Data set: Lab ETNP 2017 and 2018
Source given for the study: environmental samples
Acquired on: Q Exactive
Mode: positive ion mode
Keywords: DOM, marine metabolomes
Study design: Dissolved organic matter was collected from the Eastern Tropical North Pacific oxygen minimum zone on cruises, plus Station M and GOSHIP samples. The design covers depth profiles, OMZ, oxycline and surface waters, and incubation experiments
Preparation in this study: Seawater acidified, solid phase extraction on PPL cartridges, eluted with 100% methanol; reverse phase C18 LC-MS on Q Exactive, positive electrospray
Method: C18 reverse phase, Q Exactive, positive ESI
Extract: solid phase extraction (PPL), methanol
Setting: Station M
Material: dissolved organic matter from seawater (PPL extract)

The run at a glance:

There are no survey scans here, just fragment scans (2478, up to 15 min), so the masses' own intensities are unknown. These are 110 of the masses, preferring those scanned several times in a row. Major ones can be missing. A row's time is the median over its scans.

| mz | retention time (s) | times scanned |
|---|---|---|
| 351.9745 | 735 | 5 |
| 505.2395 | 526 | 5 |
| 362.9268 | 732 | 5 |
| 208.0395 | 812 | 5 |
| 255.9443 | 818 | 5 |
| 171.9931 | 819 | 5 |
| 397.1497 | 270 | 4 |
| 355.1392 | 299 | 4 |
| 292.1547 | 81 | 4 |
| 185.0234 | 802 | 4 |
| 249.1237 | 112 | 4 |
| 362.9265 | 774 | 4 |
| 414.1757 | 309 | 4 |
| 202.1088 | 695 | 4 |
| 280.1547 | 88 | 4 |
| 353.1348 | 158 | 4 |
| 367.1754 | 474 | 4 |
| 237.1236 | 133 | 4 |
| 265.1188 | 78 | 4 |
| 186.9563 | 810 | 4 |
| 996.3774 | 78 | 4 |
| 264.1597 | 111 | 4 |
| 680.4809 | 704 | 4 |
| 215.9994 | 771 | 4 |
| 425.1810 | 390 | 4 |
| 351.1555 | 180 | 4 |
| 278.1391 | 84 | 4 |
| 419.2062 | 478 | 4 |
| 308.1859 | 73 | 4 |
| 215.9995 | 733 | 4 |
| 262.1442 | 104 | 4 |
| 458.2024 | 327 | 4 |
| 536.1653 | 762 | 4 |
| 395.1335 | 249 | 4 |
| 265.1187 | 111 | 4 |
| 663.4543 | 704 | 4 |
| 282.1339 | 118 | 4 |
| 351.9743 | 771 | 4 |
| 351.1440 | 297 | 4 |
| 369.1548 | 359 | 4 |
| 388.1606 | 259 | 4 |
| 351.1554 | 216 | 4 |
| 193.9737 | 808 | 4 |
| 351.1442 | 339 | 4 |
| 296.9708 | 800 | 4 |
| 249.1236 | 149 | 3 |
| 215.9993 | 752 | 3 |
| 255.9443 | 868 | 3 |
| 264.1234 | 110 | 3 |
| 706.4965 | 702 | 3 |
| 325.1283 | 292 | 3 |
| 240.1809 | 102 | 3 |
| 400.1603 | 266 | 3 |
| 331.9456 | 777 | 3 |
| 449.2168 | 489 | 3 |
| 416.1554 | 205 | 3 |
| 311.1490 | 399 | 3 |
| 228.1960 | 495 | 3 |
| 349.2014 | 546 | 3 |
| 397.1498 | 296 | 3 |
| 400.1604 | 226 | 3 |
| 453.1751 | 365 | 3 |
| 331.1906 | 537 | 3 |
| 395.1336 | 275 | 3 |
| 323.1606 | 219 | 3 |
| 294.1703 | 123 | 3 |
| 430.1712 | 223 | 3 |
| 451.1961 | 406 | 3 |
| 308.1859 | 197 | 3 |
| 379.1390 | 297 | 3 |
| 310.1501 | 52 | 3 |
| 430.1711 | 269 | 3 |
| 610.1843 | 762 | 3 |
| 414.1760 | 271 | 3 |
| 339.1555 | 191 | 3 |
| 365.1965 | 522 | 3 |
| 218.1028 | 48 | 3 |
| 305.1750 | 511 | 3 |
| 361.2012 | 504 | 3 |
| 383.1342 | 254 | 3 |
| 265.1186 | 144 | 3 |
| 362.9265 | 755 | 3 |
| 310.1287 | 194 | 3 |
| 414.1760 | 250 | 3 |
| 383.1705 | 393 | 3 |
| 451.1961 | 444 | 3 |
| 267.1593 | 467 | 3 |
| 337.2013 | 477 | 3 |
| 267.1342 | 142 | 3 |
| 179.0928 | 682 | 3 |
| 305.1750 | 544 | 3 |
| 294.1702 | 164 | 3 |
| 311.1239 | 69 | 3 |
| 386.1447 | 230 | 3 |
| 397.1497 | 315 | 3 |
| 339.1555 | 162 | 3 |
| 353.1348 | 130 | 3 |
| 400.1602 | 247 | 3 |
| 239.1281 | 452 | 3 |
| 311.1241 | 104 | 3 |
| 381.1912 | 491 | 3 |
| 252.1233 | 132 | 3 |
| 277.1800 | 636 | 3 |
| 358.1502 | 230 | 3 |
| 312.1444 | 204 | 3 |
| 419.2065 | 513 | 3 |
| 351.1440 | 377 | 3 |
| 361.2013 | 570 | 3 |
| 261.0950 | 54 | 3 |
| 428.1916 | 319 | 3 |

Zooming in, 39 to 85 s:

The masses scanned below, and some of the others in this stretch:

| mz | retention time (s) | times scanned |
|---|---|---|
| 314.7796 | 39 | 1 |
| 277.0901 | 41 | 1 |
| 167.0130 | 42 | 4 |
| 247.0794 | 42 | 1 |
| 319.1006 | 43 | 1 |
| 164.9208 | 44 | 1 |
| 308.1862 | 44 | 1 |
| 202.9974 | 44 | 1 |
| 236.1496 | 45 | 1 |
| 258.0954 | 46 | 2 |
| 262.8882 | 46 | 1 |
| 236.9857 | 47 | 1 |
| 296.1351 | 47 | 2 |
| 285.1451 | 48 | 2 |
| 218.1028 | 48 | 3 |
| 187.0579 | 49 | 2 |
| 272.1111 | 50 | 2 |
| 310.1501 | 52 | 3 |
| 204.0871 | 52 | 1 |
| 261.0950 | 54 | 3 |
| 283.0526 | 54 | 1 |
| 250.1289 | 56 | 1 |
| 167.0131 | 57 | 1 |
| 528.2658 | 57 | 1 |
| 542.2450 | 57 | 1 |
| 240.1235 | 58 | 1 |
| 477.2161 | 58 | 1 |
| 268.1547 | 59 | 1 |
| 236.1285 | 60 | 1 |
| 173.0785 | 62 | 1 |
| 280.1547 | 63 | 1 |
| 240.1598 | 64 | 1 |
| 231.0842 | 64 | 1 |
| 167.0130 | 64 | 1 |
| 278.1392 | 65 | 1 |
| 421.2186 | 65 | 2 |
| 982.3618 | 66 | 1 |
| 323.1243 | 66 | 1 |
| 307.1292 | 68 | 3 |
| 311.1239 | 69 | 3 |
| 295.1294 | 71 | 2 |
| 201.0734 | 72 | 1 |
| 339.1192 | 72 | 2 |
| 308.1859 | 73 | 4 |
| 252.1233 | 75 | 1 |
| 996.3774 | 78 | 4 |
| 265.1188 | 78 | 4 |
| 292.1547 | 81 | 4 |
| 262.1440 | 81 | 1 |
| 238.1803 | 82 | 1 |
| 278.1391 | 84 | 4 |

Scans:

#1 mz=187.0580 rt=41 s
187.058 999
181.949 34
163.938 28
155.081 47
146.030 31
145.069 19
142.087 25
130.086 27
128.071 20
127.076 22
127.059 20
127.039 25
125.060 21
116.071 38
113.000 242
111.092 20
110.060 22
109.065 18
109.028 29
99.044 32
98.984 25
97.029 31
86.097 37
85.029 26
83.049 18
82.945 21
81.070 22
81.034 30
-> Small ions: 110.060 C6H8NO+.

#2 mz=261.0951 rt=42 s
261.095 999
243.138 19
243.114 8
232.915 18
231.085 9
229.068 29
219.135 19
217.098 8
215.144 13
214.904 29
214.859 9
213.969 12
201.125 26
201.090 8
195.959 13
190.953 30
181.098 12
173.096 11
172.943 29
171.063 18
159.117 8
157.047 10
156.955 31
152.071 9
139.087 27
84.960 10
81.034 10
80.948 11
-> Best ion formula, uncertain: C9H18NaO7+. This spectrum alone may not be enough to confirm it.

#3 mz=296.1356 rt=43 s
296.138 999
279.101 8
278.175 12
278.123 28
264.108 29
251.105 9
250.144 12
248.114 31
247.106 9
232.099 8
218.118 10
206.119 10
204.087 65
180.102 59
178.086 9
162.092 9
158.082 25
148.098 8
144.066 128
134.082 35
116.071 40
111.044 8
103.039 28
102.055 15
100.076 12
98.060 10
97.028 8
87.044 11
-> Losses from the precursor: CH4O to 264.108, C6H10O5 to 134.082. Small ions: 158.082 C7H12NO3+, 144.066 C6H10NO3+, 134.082 C5H12NO3+, 116.071 C5H10NO2+, 111.044 C6H7O2+, 103.039 C4H7O3+, 102.055 C4H8NO2+, 100.076 C5H10NO+, 98.060 C5H8NO+, 97.028 C5H5O2+, 87.044 C4H7O2+.

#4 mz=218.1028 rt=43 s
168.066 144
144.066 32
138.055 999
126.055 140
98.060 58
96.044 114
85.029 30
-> [M+H-H2O]+ of C9H17NO6; a weak lead is COC1C(CO)OC(O)C(NC(C)=O)C1O or something close to it. Likely class: Organooxygen compounds.
Ranked candidates for C9H17NO6 [M+H-H2O]+: COC1C(CO)OC(O)C(NC(C)=O)C1O, p=0.16; COC1C(O)C(CO)OC(O)C1NC(C)=O, p=0.16; COCC1OC(O)C(NC(C)=O)C(O)C1O, p=0.09; Methyl 2-acetamido-2-deoxy-glucopyranoside, COC1OC(CO)C(O)C(O)C1NC(C)=O, p=0.07; other, p=0.52
Peak assignments: 96.044 C5H6NO+; 98.060 C5H8NO+; 126.055 C6H8NO2+ (loss of C3H8O3); 138.055 C7H8NO2+; 168.066 C8H10NO3+

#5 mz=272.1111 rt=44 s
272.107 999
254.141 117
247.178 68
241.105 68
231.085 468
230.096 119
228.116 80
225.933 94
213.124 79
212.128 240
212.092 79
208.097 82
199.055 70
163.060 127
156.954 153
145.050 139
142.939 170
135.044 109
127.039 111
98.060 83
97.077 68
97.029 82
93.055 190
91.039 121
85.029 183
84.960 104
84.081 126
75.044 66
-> Small ions: 163.060 C6H11O5+, 145.050 C6H9O4+, 98.060 C5H8NO+, 97.029 C5H5O2+, 93.055 C3H9O3+, 91.039 C3H7O3+, 85.029 C4H5O2+, 84.081 C5H10N+, 75.044 C3H7O2+. Commonly read as 163.060 (hexose oxonium), 84.081 (lysine or pipecolate immonium), though other structures fit.

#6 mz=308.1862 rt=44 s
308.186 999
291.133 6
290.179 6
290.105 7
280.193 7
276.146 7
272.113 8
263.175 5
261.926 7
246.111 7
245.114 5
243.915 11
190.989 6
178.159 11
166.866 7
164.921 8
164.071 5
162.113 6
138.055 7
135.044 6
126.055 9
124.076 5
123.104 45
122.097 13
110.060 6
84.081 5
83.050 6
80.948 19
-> Best ion formula, uncertain: C17H26NO4+.
Peak assignments: 83.050 C5H7O+; 84.081 C5H10N+; 110.060 C6H8NO+; 122.097 C8H12N+; 124.076 C7H10NO+; 126.055 C6H8NO2+; 135.044 C8H7O2+; 138.055 C7H8NO2+; 162.113 C7H16NO3+; 164.071 C9H10NO2+; 178.159 C12H20N+; 308.186 C17H26NO4+ (precursor)

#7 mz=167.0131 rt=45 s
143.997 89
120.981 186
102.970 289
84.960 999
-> Reads as inorganic or metal-containing ion.

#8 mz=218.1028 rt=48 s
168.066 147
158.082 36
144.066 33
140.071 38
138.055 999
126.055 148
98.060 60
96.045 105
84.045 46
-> [M+H-H2O]+ of C9H17NO6; a weak lead is COC1C(CO)OC(O)C(NC(C)=O)C1O or something close to it.
Ranked candidates for C9H17NO6 [M+H-H2O]+: COC1C(CO)OC(O)C(NC(C)=O)C1O, p=0.16; COC1C(O)C(CO)OC(O)C1NC(C)=O, p=0.16; COCC1OC(O)C(NC(C)=O)C(O)C1O, p=0.09; Methyl 2-acetamido-2-deoxy-glucopyranoside, COC1OC(CO)C(O)C(O)C1NC(C)=O, p=0.07; other, p=0.52
Peak assignments: 84.045 C4H6NO+; 96.045 C5H6NO+; 98.060 C5H8NO+; 126.055 C6H8NO2+ (loss of C3H8O3); 138.055 C7H8NO2+; 168.066 C8H10NO3+

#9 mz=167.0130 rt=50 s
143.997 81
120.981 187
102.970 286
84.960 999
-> Reads as inorganic or metal-containing ion.

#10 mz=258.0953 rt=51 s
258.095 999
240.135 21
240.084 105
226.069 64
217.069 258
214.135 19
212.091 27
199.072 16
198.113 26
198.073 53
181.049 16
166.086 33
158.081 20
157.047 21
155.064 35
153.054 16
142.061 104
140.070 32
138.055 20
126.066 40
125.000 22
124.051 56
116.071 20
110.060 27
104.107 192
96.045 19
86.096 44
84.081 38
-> Best ion formula, uncertain: C9H17NNaO6+. This ion alone may not settle the call.
Peak assignments: 84.081 C5H10N+; 86.096 C5H12N+; 96.045 C5H6NO+; 104.107 C5H14NO+; 110.060 C6H8NO+; 116.071 C5H10NO2+; 138.055 C7H8NO2+; 140.070 C7H10NO2+; 153.054 C8H9O3+; 157.047 C5H10NaO4+; 158.081 C7H12NO3+; 166.086 C9H12NO2+; 181.049 C9H9O4+; 198.073 C7H13NNaO4+ (loss of C2H4O2); 217.069 C7H14NaO6+ (loss of C2H3N); 226.069 C8H13NNaO5+ (loss of CH4O); 240.084 C9H15NNaO5+ (loss of H2O); 258.095 C9H17NNaO6+ (precursor)

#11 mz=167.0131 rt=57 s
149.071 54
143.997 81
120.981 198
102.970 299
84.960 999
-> Reads as inorganic or metal-containing ion.

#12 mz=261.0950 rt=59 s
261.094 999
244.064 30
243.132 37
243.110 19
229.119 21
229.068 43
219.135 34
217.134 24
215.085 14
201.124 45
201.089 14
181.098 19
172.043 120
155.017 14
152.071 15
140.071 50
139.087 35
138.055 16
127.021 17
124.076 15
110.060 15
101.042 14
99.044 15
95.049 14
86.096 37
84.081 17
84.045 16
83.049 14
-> Losses from the precursor: CH4O to 229.068. Small ions: 152.071 C8H10NO2+, 140.071 C7H10NO2+, 139.087 C7H11N2O+, 138.055 C7H8NO2+, 124.076 C7H10NO+, 110.060 C6H8NO+, 99.044 C5H7O2+, 95.049 C6H7O+, 86.096 C5H12N+, 84.081 C5H10N+, 84.045 C4H6NO+, 83.049 C5H7O+. Commonly read as 86.096 (leucine or isoleucine immonium), though other structures fit.

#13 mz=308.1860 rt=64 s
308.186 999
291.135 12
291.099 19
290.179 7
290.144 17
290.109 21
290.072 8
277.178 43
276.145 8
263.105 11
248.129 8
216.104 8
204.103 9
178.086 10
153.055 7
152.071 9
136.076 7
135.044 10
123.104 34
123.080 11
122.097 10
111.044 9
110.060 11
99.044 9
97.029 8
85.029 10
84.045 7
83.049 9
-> Best ion formula, uncertain: C17H26NO4+.
Peak assignments: 83.049 C5H7O+; 84.045 C4H6NO+; 85.029 C4H5O2+; 97.029 C5H5O2+; 99.044 C5H7O2+; 110.060 C6H8NO+; 111.044 C6H7O2+; 122.097 C8H12N+; 123.080 C8H11O+; 135.044 C8H7O2+; 136.076 C8H10NO+; 152.071 C8H10NO2+; 153.055 C8H9O3+; 178.086 C10H12NO2+; 204.103 C12H14NO2+; 248.129 C14H18NO3+ (loss of C3H8O); 308.186 C17H26NO4+ (precursor)

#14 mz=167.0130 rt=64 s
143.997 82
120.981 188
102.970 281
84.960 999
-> Reads as inorganic or metal-containing ion.

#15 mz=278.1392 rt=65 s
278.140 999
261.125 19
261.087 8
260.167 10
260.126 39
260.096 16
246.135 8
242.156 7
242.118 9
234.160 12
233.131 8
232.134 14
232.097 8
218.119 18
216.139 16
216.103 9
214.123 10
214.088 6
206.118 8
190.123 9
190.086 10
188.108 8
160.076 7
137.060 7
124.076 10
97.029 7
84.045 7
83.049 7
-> Composition C15H20NO4+; not identified further.
Peak assignments: 83.049 C5H7O+; 84.045 C4H6NO+; 97.029 C5H5O2+; 124.076 C7H10NO+; 137.060 C8H9O2+; 160.076 C10H10NO+; 188.108 C12H14NO+ (loss of C3H6O3); 190.086 C11H12NO2+ (loss of C4H8O2); 190.123 C12H16NO+ (loss of C3H4O3); 206.118 C12H16NO2+ (loss of C3H4O2); 214.123 C14H16NO+ (loss of CH2O2 + H2O); 216.139 C14H18NO+ (loss of CH2O3); 218.119 C13H16NO2+ (loss of C2H4O2); 232.097 C13H14NO3+ (loss of C2H6O); 232.134 C14H18NO2+ (loss of CH2O2); 242.118 C15H16NO2+ (loss of 2 H2O); 278.140 C15H20NO4+ (precursor)

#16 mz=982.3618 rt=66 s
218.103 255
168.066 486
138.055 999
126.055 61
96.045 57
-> Best ion formula, uncertain: C38H64NO28+. Likely class: Organooxygen compounds.
Peak assignments: 96.045 C5H6NO+; 126.055 C6H8NO2+; 138.055 C7H8NO2+; 168.066 C8H10NO3+; 218.103 C9H16NO5+

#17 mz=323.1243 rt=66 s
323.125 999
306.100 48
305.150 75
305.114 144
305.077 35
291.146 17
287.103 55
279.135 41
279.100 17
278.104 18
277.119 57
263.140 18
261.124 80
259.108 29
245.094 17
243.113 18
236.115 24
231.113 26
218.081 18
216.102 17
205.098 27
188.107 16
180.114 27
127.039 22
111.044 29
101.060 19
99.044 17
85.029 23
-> C15H19N2O6+; most likely C15H18N2O6 as [M+H]+. No structure assigned. A better scan would help confirm this.
Peak assignments: 85.029 C4H5O2+; 99.044 C5H7O2+; 101.060 C5H9O2+; 111.044 C6H7O2+; 127.039 C6H7O3+; 188.107 C12H14NO+; 205.098 C11H13N2O2+; 216.102 C13H14NO2+; 218.081 C12H12NO3+; 231.113 C13H15N2O2+ (loss of C2H4O4); 243.113 C14H15N2O2+ (loss of CH4O4); 259.108 C14H15N2O3+ (loss of CH2O2 + H2O); 261.124 C14H17N2O3+ (loss of CH2O3); 277.119 C14H17N2O4+ (loss of CH2O2); 287.103 C15H15N2O4+ (loss of 2 H2O); 305.114 C15H17N2O5+ (loss of H2O); 323.125 C15H19N2O6+ (precursor)

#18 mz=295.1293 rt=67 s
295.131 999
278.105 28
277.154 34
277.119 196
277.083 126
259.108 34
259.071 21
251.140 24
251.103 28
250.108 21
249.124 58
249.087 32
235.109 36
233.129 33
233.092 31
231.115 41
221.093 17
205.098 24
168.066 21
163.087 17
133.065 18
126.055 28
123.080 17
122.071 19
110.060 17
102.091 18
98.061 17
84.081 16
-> Losses from the precursor: H2O to 277.119, 2 H2O to 259.108, CH2O2 to 249.124, C2H4O2 to 235.109. Small ions: 168.066 C8H10NO3+, 126.055 C6H8NO2+, 122.071 C6H8N3+, 110.060 C6H8NO+, 102.091 C5H12NO+, 98.061 C5H8NO+, 84.081 C5H10N+.

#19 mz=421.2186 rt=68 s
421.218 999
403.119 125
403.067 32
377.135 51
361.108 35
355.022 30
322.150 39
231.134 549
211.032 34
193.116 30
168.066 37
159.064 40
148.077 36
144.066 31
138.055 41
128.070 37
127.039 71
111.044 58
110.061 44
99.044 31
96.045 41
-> Formula candidates: C18H33N2O9+ 0.30. Small ions: 168.066 C8H10NO3+, 144.066 C6H10NO3+, 128.070 C6H10NO2+, 127.039 C6H7O3+, 111.044 C6H7O2+, 110.061 C6H8NO+, 99.044 C5H7O2+, 96.045 C5H6NO+.

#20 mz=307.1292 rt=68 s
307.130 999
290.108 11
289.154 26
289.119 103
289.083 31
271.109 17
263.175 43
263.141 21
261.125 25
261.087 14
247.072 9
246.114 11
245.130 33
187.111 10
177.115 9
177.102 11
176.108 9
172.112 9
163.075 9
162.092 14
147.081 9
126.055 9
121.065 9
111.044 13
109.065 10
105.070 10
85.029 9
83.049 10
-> Composition C15H19N2O5+; not identified further.

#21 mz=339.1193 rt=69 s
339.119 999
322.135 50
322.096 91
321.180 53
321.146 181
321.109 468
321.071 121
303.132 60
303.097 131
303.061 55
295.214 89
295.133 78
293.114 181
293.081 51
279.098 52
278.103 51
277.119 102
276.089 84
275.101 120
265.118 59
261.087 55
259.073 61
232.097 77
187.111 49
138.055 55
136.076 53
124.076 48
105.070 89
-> C15H19N2O7+; most likely C15H18N2O7 as [M+H]+. No structure assigned.
Peak assignments: 105.070 C8H9+; 124.076 C7H10NO+; 136.076 C8H10NO+; 138.055 C7H8NO2+; 187.111 C13H15O+; 232.097 C13H14NO3+; 261.087 C13H13N2O4+ (loss of C2H6O3); 265.118 C13H17N2O4+ (loss of C2H2O3); 277.119 C14H17N2O4+ (loss of CH2O3); 278.103 C14H16NO5+ (loss of CH3NO2); 279.098 C13H15N2O5+ (loss of C2H4O2); 293.114 C14H17N2O5+ (loss of CH2O2); 303.097 C15H15N2O5+ (loss of 2 H2O); 321.109 C15H17N2O6+ (loss of H2O); 339.119 C15H19N2O7+ (precursor)

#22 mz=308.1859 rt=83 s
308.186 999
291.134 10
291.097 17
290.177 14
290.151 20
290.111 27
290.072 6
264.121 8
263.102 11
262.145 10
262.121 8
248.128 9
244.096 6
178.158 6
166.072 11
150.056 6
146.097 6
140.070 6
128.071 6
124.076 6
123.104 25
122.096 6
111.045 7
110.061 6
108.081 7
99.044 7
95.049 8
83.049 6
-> C17H26NO4+; most likely C17H25NO4 as [M+H]+. No structure assigned.
Peak assignments: 83.049 C5H7O+; 95.049 C6H7O+; 99.044 C5H7O2+; 108.081 C7H10N+; 110.061 C6H8NO+; 111.045 C6H7O2+; 122.096 C8H12N+; 124.076 C7H10NO+; 128.071 C6H10NO2+; 140.070 C7H10NO2+; 146.097 C10H12N+; 150.056 C8H8NO2+; 248.128 C14H18NO3+ (loss of C3H8O); 262.121 C15H18O4+•; 262.145 C15H20NO3+ (loss of C2H6O); 290.151 C17H22O4+•; 308.186 C17H26NO4+ (precursor)

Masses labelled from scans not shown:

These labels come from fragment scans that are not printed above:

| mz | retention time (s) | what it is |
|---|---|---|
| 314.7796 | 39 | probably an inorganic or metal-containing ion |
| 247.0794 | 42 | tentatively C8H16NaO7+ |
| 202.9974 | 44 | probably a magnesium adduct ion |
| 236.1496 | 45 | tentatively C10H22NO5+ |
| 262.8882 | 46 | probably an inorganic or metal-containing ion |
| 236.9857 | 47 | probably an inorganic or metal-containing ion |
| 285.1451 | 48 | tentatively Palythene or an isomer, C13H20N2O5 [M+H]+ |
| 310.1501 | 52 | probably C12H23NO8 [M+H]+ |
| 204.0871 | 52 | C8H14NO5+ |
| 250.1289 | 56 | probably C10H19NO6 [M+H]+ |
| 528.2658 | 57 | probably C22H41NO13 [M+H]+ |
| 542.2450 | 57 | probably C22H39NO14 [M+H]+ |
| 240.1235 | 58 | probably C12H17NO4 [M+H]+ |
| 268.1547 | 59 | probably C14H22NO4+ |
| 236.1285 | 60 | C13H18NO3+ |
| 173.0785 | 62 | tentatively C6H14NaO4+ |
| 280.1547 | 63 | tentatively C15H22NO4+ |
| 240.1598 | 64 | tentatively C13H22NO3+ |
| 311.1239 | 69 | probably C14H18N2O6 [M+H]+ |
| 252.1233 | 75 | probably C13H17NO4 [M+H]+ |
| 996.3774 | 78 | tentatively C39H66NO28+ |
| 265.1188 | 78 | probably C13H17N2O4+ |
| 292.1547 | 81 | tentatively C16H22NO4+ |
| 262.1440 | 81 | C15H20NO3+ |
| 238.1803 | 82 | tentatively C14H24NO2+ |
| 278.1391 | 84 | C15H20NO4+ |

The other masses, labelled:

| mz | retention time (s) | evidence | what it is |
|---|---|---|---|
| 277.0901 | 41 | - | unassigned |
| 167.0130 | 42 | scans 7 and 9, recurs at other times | probably an inorganic or metal-containing ion (perhaps background, or a peak's tail) |
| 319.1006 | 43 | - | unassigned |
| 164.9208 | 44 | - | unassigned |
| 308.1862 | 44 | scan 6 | tentatively C17H26NO4+ |
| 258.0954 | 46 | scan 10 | tentatively C9H17NNaO6+ |
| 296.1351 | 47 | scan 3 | unassigned |
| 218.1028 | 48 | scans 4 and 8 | tentatively COC1C(CO)OC(O)C(NC(C)=O)C1O or an isomer, C9H17NO6 [M+H-H2O]+ |
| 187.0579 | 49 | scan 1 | unassigned |
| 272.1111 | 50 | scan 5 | unassigned |
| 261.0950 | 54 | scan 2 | tentatively C9H18NaO7+ |
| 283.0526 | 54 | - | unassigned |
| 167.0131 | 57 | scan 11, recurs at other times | probably an inorganic or metal-containing ion (perhaps background, or a peak's tail) |
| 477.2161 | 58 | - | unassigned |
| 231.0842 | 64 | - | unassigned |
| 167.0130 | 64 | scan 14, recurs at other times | probably an inorganic or metal-containing ion (perhaps background, or a peak's tail) |
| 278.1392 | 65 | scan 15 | C15H20NO4+ |
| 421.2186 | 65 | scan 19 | unassigned |
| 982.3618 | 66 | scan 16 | tentatively C38H64NO28+ |
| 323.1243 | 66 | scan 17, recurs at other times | probably C15H18N2O6 [M+H]+ (perhaps background, or a peak's tail) |
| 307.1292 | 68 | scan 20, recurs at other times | probably C15H19N2O5+ (perhaps background, or a peak's tail) |
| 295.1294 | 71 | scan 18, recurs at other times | unassigned (perhaps background, or a peak's tail) |
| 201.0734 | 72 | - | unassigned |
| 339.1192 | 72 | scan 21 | probably C15H18N2O7 [M+H]+ |
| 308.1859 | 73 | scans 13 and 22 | probably C17H25NO4 [M+H]+ |